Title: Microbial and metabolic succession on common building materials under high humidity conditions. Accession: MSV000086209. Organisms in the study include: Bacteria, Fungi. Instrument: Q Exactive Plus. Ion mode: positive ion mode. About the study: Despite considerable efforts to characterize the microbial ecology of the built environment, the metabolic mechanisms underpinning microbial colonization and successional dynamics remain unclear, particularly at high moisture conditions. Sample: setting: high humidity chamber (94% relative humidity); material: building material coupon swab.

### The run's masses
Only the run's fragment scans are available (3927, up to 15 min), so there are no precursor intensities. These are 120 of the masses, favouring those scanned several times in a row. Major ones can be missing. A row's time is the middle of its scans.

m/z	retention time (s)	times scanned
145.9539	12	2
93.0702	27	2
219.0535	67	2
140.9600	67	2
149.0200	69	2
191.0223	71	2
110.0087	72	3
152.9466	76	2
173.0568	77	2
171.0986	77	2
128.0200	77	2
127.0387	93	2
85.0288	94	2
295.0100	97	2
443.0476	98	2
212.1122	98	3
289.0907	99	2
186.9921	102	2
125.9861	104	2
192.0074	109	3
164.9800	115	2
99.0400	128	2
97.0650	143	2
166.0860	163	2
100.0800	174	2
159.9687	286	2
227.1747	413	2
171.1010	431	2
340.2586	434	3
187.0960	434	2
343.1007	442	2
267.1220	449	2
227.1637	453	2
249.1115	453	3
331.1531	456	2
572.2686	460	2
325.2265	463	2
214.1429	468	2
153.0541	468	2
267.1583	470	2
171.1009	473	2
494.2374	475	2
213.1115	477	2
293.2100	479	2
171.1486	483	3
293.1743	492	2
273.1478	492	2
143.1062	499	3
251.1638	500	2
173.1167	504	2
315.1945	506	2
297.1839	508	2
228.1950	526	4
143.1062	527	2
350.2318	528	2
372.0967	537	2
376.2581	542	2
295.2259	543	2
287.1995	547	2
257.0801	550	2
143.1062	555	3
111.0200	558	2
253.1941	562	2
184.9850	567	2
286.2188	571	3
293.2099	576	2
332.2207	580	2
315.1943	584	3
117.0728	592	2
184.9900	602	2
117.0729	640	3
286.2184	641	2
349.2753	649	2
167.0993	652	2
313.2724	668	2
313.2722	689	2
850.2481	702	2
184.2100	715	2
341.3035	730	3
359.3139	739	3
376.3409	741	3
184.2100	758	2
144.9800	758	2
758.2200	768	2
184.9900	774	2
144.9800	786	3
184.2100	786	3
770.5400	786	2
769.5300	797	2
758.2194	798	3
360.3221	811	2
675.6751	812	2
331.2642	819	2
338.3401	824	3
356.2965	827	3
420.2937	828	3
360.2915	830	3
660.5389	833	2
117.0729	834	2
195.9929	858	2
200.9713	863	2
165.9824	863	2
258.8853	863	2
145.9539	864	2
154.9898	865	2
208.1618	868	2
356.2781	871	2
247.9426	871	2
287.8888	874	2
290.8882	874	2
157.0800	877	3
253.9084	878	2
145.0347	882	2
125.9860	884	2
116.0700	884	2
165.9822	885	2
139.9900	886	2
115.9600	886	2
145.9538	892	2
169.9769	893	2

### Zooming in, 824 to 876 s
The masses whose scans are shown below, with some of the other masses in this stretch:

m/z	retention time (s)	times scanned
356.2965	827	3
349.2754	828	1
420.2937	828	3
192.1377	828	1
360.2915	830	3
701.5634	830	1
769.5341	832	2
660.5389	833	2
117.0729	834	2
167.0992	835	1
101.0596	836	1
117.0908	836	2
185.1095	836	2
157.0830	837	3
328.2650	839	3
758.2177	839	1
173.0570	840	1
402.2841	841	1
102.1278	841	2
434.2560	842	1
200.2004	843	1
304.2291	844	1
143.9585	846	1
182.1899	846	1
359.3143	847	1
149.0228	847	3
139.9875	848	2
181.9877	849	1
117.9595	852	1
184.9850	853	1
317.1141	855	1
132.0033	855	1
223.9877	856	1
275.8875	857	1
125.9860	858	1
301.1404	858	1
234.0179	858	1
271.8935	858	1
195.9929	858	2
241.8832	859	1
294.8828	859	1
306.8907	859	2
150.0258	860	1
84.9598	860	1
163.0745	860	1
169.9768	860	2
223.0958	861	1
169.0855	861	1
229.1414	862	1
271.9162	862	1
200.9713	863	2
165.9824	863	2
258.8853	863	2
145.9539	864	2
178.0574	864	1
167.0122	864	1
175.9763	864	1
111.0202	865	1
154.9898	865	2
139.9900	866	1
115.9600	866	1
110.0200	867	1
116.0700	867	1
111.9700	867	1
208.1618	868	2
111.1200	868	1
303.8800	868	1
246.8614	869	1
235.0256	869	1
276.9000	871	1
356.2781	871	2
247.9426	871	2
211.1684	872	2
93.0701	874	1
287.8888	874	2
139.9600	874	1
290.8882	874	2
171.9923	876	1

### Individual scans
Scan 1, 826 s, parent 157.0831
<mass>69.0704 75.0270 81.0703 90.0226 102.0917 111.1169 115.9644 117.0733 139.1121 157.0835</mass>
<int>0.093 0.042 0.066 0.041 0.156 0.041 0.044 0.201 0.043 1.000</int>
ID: The ion is C6H14NaO3+. This ion alone may not settle the call.

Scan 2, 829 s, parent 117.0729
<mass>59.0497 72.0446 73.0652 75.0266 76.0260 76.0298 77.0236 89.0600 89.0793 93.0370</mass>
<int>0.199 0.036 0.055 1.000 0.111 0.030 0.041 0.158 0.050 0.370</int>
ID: The ion is C6H13S+. This scan alone may not settle the call.
Peak assignments: 75.0266 = C3H7S+

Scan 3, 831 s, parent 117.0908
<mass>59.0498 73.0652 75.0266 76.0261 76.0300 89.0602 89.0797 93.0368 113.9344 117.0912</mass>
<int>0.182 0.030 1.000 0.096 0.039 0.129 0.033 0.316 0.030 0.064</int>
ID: The ion is C6H13O2+. This scan alone may not settle the call. Much of the strong signal is not assigned to this ion.

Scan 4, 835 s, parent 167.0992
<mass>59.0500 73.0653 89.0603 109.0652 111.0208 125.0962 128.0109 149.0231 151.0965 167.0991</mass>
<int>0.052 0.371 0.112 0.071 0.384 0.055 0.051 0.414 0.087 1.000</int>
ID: Formula: undetermined. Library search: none.

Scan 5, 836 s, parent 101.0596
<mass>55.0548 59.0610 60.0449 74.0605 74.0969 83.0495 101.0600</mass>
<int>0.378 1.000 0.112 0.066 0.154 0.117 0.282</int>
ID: The ion is C5H9O2+. Much of the strong signal is not assigned to this ion.

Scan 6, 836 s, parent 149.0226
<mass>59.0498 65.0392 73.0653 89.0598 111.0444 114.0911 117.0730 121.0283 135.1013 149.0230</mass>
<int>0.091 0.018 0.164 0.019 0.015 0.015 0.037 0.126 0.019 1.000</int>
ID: The ion is C8H5O3+.

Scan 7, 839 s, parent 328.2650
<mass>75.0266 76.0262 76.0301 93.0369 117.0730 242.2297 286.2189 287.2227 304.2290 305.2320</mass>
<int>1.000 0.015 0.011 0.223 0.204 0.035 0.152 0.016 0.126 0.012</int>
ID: Losses from the precursor: C3H6 to 286.2189. Formula candidates: C19H38NOS+ 0.39. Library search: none.

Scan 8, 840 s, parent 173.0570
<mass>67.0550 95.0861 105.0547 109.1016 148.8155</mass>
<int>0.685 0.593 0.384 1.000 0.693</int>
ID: The ion is C6H14KO3+. This ion alone may not settle the call.

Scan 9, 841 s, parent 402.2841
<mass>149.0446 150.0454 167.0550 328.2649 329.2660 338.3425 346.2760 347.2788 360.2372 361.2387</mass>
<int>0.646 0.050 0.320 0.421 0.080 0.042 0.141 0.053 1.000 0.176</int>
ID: Likely siloxane background ion.

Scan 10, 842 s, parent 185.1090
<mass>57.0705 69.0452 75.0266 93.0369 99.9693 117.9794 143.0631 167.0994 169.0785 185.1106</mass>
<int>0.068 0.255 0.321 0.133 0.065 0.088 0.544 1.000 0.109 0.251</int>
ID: Losses from the precursor: H2O to 167.0994, C3H6 to 143.0631. Small ions: 57.0705 C4H9+. Formula: undetermined. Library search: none.

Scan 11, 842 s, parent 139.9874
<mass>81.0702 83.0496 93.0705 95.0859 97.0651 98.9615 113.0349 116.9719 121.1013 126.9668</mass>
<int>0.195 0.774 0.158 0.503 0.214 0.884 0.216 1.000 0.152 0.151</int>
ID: Likely inorganic or metal-containing ion. This scan alone may not settle the call.

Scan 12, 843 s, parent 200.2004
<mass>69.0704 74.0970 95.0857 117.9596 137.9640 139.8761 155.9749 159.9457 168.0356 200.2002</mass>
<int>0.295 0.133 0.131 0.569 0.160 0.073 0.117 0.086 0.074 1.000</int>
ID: Likely inorganic or metal-containing ion.

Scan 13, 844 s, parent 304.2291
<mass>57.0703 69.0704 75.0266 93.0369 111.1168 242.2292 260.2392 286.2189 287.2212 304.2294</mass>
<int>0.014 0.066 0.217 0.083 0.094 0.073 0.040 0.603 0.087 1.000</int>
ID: Losses from the precursor: H2O to 286.2189. Small ions: 111.1168 C8H15+, 69.0704 C5H9+. Formula candidates: C16H34NO2S+ 0.39. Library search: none.

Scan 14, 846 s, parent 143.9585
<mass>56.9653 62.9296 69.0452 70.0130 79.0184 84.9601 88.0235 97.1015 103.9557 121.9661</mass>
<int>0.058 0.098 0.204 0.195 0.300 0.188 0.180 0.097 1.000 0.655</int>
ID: Likely inorganic or metal-containing ion. This scan alone may not settle the call.

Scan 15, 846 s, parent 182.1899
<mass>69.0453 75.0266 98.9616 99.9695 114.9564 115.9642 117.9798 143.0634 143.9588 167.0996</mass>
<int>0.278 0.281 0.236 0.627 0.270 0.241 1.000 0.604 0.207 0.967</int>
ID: Ion formula probably C12H24N+. Much of the strong signal is not assigned to this ion.

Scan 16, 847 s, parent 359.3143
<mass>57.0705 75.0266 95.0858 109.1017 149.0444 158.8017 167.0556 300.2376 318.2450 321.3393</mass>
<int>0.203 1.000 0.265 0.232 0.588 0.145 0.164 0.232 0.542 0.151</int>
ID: Ion formula probably C21H43O4+. Much of the strong signal is not assigned to this ion.

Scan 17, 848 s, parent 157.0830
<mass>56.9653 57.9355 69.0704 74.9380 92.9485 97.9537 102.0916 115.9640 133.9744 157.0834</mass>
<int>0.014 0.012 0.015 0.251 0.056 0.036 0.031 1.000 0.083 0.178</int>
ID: The ion is C6H14NaO3+. This ion alone may not settle the call. Much of the strong signal is not assigned to this ion.

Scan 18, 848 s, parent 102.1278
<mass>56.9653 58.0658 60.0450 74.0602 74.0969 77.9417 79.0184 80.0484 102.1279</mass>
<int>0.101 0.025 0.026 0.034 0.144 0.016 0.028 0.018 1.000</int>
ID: The ion is C6H16N+. This scan alone may not settle the call.

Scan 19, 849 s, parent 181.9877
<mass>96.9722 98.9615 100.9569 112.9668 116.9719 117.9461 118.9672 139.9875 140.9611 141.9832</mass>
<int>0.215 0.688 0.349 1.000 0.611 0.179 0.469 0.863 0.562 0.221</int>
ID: Likely inorganic or metal-containing ion.

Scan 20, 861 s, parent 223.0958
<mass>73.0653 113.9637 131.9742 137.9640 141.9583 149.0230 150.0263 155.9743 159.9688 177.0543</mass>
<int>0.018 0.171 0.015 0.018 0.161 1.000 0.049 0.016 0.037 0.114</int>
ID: Best structure, with high confidence: Diethyl phthalate, CCOC(=O)c1ccccc1C(=O)OCC (C12H14O4, [M+H]+). Likely class: Benzene and substituted derivatives.
Ranked candidates for C12H14O4 [M+H]+: Diethyl phthalate, CCOC(=O)c1ccccc1C(=O)OCC (0.95) | other (0.05)
Peak assignments: 149.0230 = C8H5O3+ | 177.0543 = C10H9O3+

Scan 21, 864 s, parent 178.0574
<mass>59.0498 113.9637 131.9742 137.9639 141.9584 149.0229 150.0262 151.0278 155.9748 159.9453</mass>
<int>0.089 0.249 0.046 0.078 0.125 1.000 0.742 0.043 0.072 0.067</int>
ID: Ion formula probably C10H9O3+. What was isolated is the M+1 isotope of that ion.

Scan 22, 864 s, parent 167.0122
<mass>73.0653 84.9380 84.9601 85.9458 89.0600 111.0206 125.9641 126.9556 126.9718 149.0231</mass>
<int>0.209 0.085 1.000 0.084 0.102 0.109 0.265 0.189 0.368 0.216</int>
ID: Likely inorganic or metal-containing ion.

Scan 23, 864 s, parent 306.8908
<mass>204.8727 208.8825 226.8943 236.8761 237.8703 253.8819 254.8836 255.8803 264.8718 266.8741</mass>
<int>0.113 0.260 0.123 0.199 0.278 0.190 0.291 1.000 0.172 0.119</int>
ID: Likely inorganic or metal-containing ion.

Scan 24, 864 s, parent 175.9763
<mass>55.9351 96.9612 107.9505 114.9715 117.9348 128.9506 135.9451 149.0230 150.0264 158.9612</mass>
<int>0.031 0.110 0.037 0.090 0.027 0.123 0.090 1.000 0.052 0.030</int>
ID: Likely inorganic or metal-containing ion.

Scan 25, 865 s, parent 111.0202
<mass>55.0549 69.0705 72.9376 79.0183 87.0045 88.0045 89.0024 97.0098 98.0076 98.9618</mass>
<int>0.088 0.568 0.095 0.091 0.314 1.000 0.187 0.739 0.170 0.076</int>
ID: Ion formula probably C4H8KO+. This ion alone may not settle the call. Much of the strong signal is not assigned to this ion.

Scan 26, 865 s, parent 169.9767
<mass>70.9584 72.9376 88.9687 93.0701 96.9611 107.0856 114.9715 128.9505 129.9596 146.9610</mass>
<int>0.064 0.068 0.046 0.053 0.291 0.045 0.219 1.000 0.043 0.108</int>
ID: Likely iron adduct ion: FeC4H6N2O2+.

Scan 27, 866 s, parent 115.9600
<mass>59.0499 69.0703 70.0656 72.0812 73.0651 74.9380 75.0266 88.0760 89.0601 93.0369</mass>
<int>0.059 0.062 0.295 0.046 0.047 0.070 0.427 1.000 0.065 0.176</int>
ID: Formula: undetermined. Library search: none.

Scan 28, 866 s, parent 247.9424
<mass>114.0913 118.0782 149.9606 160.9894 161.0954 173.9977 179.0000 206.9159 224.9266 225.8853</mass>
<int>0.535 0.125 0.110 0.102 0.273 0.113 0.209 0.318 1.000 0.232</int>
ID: Likely iron adduct ion: FeC6H8O5S+.

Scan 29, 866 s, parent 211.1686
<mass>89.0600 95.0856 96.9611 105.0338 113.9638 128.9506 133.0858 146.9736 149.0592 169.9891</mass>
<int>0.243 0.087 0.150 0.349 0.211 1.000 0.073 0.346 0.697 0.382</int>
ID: Likely formula C13H22O2 ([M+H]+, ion C13H23O2+). Much of the strong signal is not assigned to this ion.

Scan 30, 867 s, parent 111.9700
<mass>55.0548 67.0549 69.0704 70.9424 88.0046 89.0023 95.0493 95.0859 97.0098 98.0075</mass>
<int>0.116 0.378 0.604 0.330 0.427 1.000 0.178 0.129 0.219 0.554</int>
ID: Formula: undetermined. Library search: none.

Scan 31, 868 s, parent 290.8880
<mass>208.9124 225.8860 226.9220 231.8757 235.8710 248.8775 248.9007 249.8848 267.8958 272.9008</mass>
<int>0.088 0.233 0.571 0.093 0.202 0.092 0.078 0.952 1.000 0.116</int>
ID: Likely inorganic or metal-containing ion.

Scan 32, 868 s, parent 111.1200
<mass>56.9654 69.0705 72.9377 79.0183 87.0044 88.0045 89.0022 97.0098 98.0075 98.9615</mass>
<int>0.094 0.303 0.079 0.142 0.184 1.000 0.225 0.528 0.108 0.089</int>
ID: Formula: undetermined. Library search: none.

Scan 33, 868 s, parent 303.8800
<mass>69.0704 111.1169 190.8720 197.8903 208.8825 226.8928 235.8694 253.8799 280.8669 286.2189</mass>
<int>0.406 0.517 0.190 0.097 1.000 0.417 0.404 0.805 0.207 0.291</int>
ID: Likely inorganic or metal-containing ion.

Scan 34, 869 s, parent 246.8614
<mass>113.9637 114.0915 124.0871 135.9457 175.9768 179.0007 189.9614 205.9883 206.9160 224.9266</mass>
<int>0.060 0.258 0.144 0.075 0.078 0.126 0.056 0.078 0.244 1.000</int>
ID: Likely inorganic or metal-containing ion.

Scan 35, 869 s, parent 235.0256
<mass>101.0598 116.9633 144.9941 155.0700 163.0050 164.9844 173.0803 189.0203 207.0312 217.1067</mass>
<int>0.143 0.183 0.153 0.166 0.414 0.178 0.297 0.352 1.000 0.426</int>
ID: Likely iron adduct ion: FeC7H15O5+.

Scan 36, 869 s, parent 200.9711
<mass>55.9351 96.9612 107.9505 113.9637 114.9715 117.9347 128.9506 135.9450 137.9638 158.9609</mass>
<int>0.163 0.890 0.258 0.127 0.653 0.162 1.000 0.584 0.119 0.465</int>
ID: Likely inorganic or metal-containing ion.

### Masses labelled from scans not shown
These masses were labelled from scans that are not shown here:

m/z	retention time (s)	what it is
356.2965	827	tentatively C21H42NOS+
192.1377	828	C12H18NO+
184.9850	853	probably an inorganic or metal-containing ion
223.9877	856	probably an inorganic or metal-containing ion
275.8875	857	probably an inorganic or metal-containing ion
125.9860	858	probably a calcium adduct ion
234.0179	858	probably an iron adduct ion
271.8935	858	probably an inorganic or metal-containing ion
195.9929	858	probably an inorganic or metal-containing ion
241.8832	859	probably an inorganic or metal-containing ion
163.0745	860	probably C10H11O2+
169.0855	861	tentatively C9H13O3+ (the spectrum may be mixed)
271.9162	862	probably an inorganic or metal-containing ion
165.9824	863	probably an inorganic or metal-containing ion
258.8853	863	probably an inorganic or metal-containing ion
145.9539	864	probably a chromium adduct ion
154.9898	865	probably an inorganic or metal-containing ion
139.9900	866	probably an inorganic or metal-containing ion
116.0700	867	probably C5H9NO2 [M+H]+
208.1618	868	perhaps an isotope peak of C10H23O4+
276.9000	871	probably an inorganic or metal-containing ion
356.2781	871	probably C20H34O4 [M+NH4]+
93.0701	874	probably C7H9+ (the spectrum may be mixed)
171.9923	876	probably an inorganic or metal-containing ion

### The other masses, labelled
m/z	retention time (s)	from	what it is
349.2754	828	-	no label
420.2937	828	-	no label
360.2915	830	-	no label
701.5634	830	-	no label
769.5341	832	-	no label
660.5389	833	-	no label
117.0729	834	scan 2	probably C6H13S+
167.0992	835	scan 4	no label
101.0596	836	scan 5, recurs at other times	probably C5H9O2+ (the spectrum may be mixed) (perhaps background, or a peak's tail)
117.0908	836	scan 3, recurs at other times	probably C6H13O2+ (the spectrum may be mixed) (perhaps background, or a peak's tail)
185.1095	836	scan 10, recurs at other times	no label (perhaps background, or a peak's tail)
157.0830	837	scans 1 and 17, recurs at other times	probably C6H14NaO3+ (perhaps background, or a peak's tail)
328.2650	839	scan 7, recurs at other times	no label (perhaps background, or a peak's tail)
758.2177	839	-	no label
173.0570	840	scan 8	probably C6H14KO3+
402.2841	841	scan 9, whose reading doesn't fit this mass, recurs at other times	no label (perhaps background, or a peak's tail)
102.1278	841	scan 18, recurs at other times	probably C6H16N+ (perhaps background, or a peak's tail)
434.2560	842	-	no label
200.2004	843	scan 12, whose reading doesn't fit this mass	no label
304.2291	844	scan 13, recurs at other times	no label (perhaps background, or a peak's tail)
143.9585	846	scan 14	probably an inorganic or metal-containing ion
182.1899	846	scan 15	tentatively C12H24N+ (the spectrum may be mixed)
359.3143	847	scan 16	tentatively C21H43O4+ (the spectrum may be mixed)
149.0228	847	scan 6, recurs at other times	probably C8H5O3+ (perhaps background, or a peak's tail)
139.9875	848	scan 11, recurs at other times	probably an inorganic or metal-containing ion (perhaps background, or a peak's tail)
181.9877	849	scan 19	probably an inorganic or metal-containing ion
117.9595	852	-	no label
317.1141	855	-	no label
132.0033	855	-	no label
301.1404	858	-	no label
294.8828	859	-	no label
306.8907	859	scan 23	probably an inorganic or metal-containing ion
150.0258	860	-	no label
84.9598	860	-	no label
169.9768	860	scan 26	probably an iron adduct ion
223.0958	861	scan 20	Diethyl phthalate, C12H14O4 [M+H]+, usually a lab contaminant
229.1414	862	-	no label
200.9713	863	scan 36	probably an inorganic or metal-containing ion
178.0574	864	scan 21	perhaps an isotope peak of C10H9O3+
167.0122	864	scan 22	probably an inorganic or metal-containing ion
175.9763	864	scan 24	probably an inorganic or metal-containing ion
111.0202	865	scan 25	tentatively C4H8KO+ (the spectrum may be mixed)
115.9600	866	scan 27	no label
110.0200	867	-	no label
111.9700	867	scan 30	no label
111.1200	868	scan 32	no label
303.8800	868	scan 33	probably an inorganic or metal-containing ion
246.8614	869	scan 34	probably an inorganic or metal-containing ion
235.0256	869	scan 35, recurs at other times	probably an iron adduct ion (perhaps background, or a peak's tail)
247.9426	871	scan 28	probably an iron adduct ion
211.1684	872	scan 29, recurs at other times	probably C13H22O2 [M+H]+ (the spectrum may be mixed) (perhaps background, or a peak's tail)
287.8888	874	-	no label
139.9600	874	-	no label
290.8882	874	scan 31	probably an inorganic or metal-containing ion